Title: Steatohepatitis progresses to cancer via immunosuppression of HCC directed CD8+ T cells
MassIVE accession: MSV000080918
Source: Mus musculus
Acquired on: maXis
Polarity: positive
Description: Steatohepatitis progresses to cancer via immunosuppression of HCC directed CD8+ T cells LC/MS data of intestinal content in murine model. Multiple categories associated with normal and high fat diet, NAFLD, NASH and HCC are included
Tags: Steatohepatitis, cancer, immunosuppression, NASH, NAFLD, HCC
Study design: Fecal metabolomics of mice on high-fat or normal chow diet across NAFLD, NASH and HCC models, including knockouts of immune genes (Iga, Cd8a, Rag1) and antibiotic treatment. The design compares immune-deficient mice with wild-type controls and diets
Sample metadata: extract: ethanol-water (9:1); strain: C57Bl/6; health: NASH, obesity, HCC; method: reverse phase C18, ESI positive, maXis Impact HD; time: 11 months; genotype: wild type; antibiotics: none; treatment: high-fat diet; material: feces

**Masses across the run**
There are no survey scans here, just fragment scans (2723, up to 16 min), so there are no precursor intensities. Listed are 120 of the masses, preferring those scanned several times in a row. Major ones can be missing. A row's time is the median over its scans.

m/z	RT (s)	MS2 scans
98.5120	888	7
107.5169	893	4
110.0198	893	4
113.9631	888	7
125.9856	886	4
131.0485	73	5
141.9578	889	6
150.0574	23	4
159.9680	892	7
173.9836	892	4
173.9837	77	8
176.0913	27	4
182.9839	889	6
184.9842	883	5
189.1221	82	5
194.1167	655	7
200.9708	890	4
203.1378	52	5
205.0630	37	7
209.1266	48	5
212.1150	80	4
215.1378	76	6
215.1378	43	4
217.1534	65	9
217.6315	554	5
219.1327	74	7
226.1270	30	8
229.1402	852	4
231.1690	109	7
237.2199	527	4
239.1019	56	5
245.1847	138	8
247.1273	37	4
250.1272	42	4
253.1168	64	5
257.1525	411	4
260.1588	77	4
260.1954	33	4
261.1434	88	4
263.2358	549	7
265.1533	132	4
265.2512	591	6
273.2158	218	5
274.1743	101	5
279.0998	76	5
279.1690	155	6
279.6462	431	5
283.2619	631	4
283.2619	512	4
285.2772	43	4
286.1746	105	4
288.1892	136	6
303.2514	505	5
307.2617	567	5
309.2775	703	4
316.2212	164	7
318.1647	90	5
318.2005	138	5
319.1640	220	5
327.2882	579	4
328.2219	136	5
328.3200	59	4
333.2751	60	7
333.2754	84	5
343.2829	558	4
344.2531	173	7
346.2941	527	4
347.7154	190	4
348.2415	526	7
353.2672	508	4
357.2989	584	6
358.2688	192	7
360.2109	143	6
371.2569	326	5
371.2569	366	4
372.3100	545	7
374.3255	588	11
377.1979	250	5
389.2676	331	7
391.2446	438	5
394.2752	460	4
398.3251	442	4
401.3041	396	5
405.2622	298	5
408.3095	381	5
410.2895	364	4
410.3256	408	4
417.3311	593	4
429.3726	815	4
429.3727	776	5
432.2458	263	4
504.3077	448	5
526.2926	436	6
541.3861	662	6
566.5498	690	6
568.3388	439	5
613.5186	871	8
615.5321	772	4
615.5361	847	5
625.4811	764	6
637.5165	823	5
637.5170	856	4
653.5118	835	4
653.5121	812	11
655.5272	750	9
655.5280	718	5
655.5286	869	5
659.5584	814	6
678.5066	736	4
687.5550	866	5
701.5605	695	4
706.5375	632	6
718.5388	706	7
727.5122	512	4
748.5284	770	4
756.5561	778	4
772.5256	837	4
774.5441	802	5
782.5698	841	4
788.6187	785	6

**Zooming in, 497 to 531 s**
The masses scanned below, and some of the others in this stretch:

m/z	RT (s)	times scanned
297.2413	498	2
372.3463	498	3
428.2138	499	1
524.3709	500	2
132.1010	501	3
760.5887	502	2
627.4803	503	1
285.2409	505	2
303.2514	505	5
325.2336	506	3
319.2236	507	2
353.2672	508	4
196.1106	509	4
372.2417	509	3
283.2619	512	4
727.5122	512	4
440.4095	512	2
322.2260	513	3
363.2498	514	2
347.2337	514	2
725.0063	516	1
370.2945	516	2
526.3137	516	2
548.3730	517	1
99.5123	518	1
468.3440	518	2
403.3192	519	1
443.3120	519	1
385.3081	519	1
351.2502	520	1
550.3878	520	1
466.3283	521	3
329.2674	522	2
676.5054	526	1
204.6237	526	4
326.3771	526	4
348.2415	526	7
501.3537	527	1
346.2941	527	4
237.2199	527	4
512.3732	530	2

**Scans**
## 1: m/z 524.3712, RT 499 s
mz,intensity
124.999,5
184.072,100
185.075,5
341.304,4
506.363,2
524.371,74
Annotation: The ion is C26H55NO7P+. (p = 1.00). Likely class: Glycerophospholipids.
Peak formulas, by exact mass:
124.999 C2H6O4P+
184.072 C5H15NO4P+
341.304 C21H41O3+
524.371 C26H55NO7P+ precursor

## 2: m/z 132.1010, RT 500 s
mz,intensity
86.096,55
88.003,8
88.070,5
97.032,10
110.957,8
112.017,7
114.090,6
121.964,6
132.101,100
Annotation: Likely formula C6H13NO2 ([M+H]+, ion C6H14NO2+). (p = 0.98). Likely class: Carboxylic acids and derivatives.
Peak formulas, by exact mass:
86.096 C5H12N+ loss of CH2O2
114.090 C6H12NO+ loss of H2O
132.101 C6H14NO2+ precursor
Chance of each structure for C6H13NO2 [M+H]+:
Isoleucine, CCC(C)C(N)C(=O)O (0.23)
other (0.77)

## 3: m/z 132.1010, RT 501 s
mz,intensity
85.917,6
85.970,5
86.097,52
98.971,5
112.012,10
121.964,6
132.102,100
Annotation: Likely formula C6H13NO2 ([M+H]+, ion C6H14NO2+). (p = 0.97). Likely class: Carboxylic acids and derivatives.
Peak formulas, by exact mass:
86.097 C5H12N+ loss of CH2O2
132.102 C6H14NO2+ precursor
Chance of each structure for C6H13NO2 [M+H]+:
Isoleucine, CCC(C)C(N)C(=O)O (0.18)
Leucine, CC(C)CC(N)C(=O)O (0.05)
other (0.77)

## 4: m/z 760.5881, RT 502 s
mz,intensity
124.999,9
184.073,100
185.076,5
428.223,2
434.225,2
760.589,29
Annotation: Likely the lipid PC 34:1 (C42H82NO8P, [M+H]+). (p = 0.73).
Peak formulas, by exact mass:
124.999 C2H6O4P+
184.073 C5H15NO4P+
760.589 C42H83NO8P+ precursor

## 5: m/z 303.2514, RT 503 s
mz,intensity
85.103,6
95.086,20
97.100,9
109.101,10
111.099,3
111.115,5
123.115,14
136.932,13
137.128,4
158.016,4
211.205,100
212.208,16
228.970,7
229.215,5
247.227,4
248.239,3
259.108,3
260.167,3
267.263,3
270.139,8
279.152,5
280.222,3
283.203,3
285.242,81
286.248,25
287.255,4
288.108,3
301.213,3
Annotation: C17H34O4, [M+H]+: MG 14:0 or an isomer (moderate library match). The spectrum gives chain length, not branching or attachment site. Compound class: monoacylglycerol.
Peak formulas, by exact mass:
95.086 C7H11+
97.100 C7H13+
109.101 C8H13+
111.115 C8H15+
211.205 C14H27O+ loss of C3H8O3
229.215 C14H29O2+ loss of C3H6O2
247.227 C14H31O3+ loss of C3H4O
285.242 C17H33O3+ loss of H2O

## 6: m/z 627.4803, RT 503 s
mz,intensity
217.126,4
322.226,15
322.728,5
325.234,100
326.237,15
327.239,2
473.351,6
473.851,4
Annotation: Comes out with scan 5, and the two masses fit one molecule, C17H34O4, as [M+H]+ there and [2M+Na]+ here. The ion is then C34H68NaO8+.

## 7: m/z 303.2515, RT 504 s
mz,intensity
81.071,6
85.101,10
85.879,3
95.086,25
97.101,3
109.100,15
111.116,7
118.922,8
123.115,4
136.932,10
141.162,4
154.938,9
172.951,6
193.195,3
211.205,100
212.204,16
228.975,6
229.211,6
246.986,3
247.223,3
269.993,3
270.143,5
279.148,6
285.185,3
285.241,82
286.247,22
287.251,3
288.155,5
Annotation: [M+H]+ of C17H34O4. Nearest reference: MG 14:0; the fit is partial. (monoacylglycerol).
Peak formulas, by exact mass:
85.101 C6H13+
95.086 C7H11+
97.101 C7H13+
109.100 C8H13+
111.116 C8H15+
193.195 C14H25+
211.205 C14H27O+ loss of C3H8O3
285.241 C17H33O3+ loss of H2O

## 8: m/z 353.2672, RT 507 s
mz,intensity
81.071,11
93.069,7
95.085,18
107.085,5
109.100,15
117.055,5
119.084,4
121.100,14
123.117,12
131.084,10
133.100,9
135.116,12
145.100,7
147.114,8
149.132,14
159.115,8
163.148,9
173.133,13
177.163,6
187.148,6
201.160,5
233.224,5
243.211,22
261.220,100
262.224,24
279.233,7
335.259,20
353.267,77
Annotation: The ion is C21H37O4+. (p = 1.00). Likely class: Fatty Acyls.
Peak formulas, by exact mass:
93.069 C7H9+
95.085 C7H11+
107.085 C8H11+
109.100 C8H13+
117.055 C5H9O3+
119.084 C9H11+
121.100 C9H13+
123.117 C9H15+
131.084 C10H11+
133.100 C10H13+
135.116 C10H15+
145.100 C11H13+
149.132 C11H17+
159.115 C12H15+
163.148 C12H19+
173.133 C13H17+
177.163 C13H21+
187.148 C14H19+
233.224 C17H29+
243.211 C18H27+
261.220 C18H29O+ loss of C3H8O3
279.233 C18H31O2+ loss of C3H6O2
335.259 C21H35O3+ loss of H2O
353.267 C21H37O4+ precursor

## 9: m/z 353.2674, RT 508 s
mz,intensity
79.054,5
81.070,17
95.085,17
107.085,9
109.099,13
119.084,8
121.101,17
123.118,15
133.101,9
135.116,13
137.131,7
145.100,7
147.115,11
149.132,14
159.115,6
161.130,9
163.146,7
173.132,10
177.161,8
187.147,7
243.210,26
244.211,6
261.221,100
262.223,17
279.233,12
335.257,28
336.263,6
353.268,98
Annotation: The ion is C21H37O4+. (p = 1.00). Likely class: Fatty Acyls.
Peak formulas, by exact mass:
79.054 C6H7+
81.070 C6H9+
95.085 C7H11+
107.085 C8H11+
109.099 C8H13+
119.084 C9H11+
121.101 C9H13+
123.118 C9H15+
133.101 C10H13+
135.116 C10H15+
137.131 C10H17+
145.100 C11H13+
147.115 C11H15+
149.132 C11H17+
159.115 C12H15+
161.130 C12H17+
163.146 C12H19+
173.132 C13H17+
187.147 C14H19+
243.210 C18H27+
261.221 C18H29O+ loss of C3H8O3
279.233 C18H31O2+ loss of C3H6O2
335.257 C21H35O3+ loss of H2O
353.268 C21H37O4+ precursor

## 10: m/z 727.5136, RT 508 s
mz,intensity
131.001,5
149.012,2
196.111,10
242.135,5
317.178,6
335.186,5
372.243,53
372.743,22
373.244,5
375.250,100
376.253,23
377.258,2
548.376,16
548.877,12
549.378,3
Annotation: The ion is C42H72NaO8+. (p = 0.96).
Peak formulas, by exact mass:
335.186 C19H27O5+

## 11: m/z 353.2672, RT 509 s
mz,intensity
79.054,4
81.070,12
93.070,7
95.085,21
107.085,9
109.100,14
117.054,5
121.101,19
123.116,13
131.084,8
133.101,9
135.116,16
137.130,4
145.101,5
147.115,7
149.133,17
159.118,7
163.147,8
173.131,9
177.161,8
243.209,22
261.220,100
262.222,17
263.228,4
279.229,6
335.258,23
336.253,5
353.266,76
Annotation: The ion is C21H37O4+. (p = 1.00). Likely class: Fatty Acyls.
Peak formulas, by exact mass:
79.054 C6H7+
81.070 C6H9+
93.070 C7H9+
95.085 C7H11+
107.085 C8H11+
109.100 C8H13+
117.054 C5H9O3+
121.101 C9H13+
123.116 C9H15+
131.084 C10H11+
133.101 C10H13+
135.116 C10H15+
145.101 C11H13+
147.115 C11H15+
149.133 C11H17+
163.147 C12H19+
173.131 C13H17+
243.209 C18H27+
261.220 C18H29O+ loss of C3H8O3
279.229 C18H31O2+ loss of C3H6O2
335.258 C21H35O3+ loss of H2O
353.266 C21H37O4+ precursor

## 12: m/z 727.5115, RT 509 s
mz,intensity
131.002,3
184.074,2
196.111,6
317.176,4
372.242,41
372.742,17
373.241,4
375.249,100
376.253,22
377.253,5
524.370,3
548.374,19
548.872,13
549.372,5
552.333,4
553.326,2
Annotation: The ion is C42H72NaO8+. (p = 0.96)

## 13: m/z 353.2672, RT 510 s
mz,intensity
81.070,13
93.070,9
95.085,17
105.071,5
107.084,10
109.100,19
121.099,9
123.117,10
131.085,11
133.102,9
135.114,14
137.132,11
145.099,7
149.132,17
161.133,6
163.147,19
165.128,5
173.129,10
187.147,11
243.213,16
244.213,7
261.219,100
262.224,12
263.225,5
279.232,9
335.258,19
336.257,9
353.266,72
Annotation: The ion is C21H37O4+. (p = 1.00). Likely class: Fatty Acyls.
Peak formulas, by exact mass:
81.070 C6H9+
93.070 C7H9+
95.085 C7H11+
105.071 C8H9+
107.084 C8H11+
109.100 C8H13+
121.099 C9H13+
123.117 C9H15+
131.085 C10H11+
133.102 C10H13+
137.132 C10H17+
149.132 C11H17+
161.133 C12H17+
163.147 C12H19+
165.128 C11H17O+
187.147 C14H19+
261.219 C18H29O+ loss of C3H8O3
279.232 C18H31O2+ loss of C3H6O2
335.258 C21H35O3+ loss of H2O
353.266 C21H37O4+ precursor

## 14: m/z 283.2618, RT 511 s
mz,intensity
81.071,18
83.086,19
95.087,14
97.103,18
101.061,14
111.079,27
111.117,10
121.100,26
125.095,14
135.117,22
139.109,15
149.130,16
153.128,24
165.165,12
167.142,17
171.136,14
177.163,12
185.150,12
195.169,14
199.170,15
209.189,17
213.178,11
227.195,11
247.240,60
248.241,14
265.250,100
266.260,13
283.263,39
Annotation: The ion is C18H35O2+. (p = 1.00). Likely class: Fatty Acyls.
Peak formulas, by exact mass:
81.071 C6H9+
83.086 C6H11+
111.079 C7H11O+
111.117 C8H15+
121.100 C9H13+
125.095 C8H13O+
135.117 C10H15+
149.130 C11H17+
153.128 C10H17O+
167.142 C11H19O+
171.136 C10H19O2+
199.170 C12H23O2+ loss of C6H12
209.189 C14H25O+ loss of C4H10O
247.240 C18H31+ loss of 2 H2O
265.250 C18H33O+ loss of H2O
283.263 C18H35O2+ precursor

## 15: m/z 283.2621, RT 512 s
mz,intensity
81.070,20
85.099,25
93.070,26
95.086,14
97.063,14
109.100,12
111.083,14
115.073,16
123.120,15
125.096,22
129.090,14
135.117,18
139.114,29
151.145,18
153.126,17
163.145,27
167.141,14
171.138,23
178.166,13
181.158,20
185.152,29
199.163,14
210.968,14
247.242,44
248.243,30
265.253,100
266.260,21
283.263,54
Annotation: The ion is C18H35O2+. (p = 0.99).
Peak formulas, by exact mass:
81.070 C6H9+
93.070 C7H9+
95.086 C7H11+
97.063 C6H9O+
109.100 C8H13+
115.073 C6H11O2+
125.096 C8H13O+
129.090 C7H13O2+
135.117 C10H15+
153.126 C10H17O+
167.141 C11H19O+
171.138 C10H19O2+
181.158 C12H21O+
185.152 C11H21O2+ loss of C7H14
247.242 C18H31+ loss of 2 H2O
265.253 C18H33O+ loss of H2O
283.263 C18H35O2+ precursor

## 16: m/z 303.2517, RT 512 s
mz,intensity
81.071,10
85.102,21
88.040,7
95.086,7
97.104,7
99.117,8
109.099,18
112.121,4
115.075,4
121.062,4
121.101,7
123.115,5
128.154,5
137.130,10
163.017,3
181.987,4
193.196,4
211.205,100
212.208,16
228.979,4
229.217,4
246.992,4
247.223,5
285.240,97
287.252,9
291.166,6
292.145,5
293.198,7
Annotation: Level 3: C17H34O4 | [M+H]+ | MG 14:0 or isomer. (monoacylglycerol).
Peak formulas, by exact mass:
81.071 C6H9+
85.102 C6H13+
95.086 C7H11+
99.117 C7H15+
109.099 C8H13+
123.115 C9H15+
137.130 C10H17+
193.196 C14H25+
211.205 C14H27O+ loss of C3H8O3

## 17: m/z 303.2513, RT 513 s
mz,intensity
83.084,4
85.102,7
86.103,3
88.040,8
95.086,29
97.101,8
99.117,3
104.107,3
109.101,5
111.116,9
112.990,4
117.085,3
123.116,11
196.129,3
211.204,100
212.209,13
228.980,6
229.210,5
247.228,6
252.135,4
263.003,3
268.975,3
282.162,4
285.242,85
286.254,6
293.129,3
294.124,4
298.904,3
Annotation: [M+H]+ of C17H34O4. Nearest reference: MG 14:0; the fit is partial. (monoacylglycerol).
Peak formulas, by exact mass:
83.084 C6H11+
85.102 C6H13+
95.086 C7H11+
97.101 C7H13+
99.117 C7H15+
109.101 C8H13+
111.116 C8H15+
123.116 C9H15+
211.204 C14H27O+ loss of C3H8O3
285.242 C17H33O3+ loss of H2O

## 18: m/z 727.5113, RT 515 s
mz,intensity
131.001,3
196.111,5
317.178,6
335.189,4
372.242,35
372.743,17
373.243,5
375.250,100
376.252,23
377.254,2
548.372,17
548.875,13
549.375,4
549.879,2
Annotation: The ion is C42H72NaO8+. (p = 0.96)

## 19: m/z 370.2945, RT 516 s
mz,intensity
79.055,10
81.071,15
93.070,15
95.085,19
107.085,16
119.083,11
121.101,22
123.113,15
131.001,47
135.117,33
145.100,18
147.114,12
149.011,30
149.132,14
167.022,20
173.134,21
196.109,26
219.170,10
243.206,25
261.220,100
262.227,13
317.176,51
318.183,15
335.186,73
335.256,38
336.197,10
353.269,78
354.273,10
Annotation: Likely the lipid MG 18:3 (C21H36O4, [M+NH4]+). (p = 0.82).
Peak formulas, by exact mass:
79.055 C6H7+
93.070 C7H9+
95.085 C7H11+
107.085 C8H11+
121.101 C9H13+
135.117 C10H15+
145.100 C11H13+
149.132 C11H17+
261.220 C18H29O+
335.256 C21H35O3+ loss of H2O + NH3
353.269 C21H37O4+ loss of NH3

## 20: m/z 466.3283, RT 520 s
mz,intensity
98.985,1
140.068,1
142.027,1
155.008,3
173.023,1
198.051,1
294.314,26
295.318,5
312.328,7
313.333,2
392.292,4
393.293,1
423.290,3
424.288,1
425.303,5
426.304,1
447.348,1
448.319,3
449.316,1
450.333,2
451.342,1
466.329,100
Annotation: Likely formula C23H48NO6P ([M+H]+, ion C23H49NO6P+). (p = 0.95). Likely class: Glycerophospholipids.
Peak formulas, by exact mass:
155.008 C3H8O5P+
198.051 C5H13NO5P+
294.314 C20H40N+
392.292 C20H43NO4P+ loss of C3H6O2
425.303 C21H46O6P+ loss of C2H3N
448.319 C23H47NO5P+ loss of H2O
466.329 C23H49NO6P+ precursor
Chance of each structure for C23H48NO6P [M+H]+:
CCCCCCCCC=CCCCCCCCCNCCOP(=O)(O)OCC(O)CO (in silico) (0.09)
other (0.91)

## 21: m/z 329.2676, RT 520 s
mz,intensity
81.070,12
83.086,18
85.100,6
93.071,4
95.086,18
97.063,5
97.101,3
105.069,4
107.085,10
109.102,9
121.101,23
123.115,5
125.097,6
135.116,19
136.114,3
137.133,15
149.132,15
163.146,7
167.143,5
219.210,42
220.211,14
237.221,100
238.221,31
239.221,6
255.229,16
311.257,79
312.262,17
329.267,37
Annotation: The ion is C19H37O4+. (p = 1.00).
Peak formulas, by exact mass:
81.070 C6H9+
83.086 C6H11+
85.100 C6H13+
93.071 C7H9+
95.086 C7H11+
97.063 C6H9O+
107.085 C8H11+
109.102 C8H13+
121.101 C9H13+
123.115 C9H15+
125.097 C8H13O+
135.116 C10H15+
149.132 C11H17+
167.143 C11H19O+
219.210 C16H27+
237.221 C16H29O+ loss of C3H8O3
255.229 C16H31O2+ loss of C3H6O2
311.257 C19H35O3+ loss of H2O
329.267 C19H37O4+ precursor

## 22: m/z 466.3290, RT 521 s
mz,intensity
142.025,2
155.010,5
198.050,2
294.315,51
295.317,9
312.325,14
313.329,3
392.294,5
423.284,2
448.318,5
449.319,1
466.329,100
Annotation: Likely formula C23H48NO6P ([M+H]+, ion C23H49NO6P+). (p = 0.98). Likely class: Glycerophospholipids.
Peak formulas, by exact mass:
155.010 C3H8O5P+
294.315 C20H40N+
312.325 C20H42NO+
392.294 C20H43NO4P+ loss of C3H6O2
448.318 C23H47NO5P+ loss of H2O
466.329 C23H49NO6P+ precursor
Chance of each structure for C23H48NO6P [M+H]+:
CCCCCCCCC=CCCCCCCCCNCCOP(=O)(O)OCC(O)CO (in silico) (0.09)
other (0.91)

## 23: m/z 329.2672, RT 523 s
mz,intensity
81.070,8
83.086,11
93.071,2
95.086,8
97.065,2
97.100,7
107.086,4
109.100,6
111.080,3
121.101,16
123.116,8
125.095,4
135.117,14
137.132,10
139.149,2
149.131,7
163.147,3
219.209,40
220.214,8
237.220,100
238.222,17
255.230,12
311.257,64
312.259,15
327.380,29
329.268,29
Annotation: The ion is C19H37O4+. (p = 1.00).
Peak formulas, by exact mass:
81.070 C6H9+
83.086 C6H11+
95.086 C7H11+
97.100 C7H13+
107.086 C8H11+
109.100 C8H13+
121.101 C9H13+
123.116 C9H15+
135.117 C10H15+
137.132 C10H17+
149.131 C11H17+
219.209 C16H27+
237.220 C16H29O+ loss of C3H8O3
255.230 C16H31O2+ loss of C3H6O2
311.257 C19H35O3+ loss of H2O
329.268 C19H37O4+ precursor

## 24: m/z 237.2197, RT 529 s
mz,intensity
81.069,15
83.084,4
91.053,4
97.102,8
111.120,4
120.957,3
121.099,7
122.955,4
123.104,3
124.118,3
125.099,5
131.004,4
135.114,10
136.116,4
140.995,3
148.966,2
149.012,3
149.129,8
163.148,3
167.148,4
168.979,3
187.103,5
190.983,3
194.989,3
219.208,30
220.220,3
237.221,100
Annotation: The ion is C16H29O+. (p = 0.99).
Peak formulas, by exact mass:
81.069 C6H9+
83.084 C6H11+
91.053 C7H7+
97.102 C7H13+
121.099 C9H13+
163.148 C12H19+ loss of C4H10O
219.208 C16H27+ loss of H2O
237.221 C16H29O+ precursor

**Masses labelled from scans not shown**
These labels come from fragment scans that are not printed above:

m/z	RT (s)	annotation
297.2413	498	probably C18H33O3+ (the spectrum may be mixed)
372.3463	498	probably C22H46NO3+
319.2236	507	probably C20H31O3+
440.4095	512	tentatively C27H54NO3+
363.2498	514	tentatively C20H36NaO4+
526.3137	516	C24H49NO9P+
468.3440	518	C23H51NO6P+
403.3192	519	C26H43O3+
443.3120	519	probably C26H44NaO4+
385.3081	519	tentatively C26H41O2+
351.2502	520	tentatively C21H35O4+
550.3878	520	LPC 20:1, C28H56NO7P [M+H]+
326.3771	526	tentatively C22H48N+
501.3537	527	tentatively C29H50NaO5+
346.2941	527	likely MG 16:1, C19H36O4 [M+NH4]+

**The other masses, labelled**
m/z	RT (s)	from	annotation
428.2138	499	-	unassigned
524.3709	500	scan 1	C26H55NO7P+
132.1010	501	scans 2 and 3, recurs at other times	probably C6H13NO2 [M+H]+ (perhaps background, or a peak's tail)
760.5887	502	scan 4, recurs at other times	likely PC 34:1, C42H82NO8P [M+H]+ (perhaps background, or a peak's tail)
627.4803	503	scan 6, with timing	probably [2M+Na]+ of the molecule that gives 303.2514 (tentatively MG 14:0 or an isomer)
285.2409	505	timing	probably [M+H-H2O]+ of the molecule that gives 303.2514 (tentatively MG 14:0 or an isomer)
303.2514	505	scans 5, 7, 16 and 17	tentatively MG 14:0 or an isomer, C17H34O4 [M+H]+
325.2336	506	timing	probably [M+Na]+ of the molecule that gives 303.2514 (tentatively MG 14:0 or an isomer)
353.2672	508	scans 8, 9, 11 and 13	C21H37O4+
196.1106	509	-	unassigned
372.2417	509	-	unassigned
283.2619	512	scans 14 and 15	C18H35O2+
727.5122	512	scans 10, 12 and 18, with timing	probably [2M+Na]+ of the molecule that gives 370.2945 (likely MG 18:3)
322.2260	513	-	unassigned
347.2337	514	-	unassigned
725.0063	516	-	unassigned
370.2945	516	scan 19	likely MG 18:3, C21H36O4 [M+NH4]+
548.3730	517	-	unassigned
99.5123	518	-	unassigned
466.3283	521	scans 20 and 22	probably C23H48NO6P [M+H]+
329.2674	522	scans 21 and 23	C19H37O4+
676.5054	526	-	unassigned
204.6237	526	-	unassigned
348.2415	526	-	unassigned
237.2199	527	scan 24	C16H29O+
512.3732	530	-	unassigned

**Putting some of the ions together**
- At 505 s, 4 masses probably come from one molecule, tentatively MG 14:0 or an isomer (C17H34O4): 303.2514 [M+H]+, 325.2336 [M+Na]+, 285.2409 [M+H-H2O]+ and 627.4803 [2M+Na]+.
- At 516 s, 2 masses probably come from one molecule, likely MG 18:3 (C21H36O4): 370.2945 [M+NH4]+ and 727.5122 [2M+Na]+.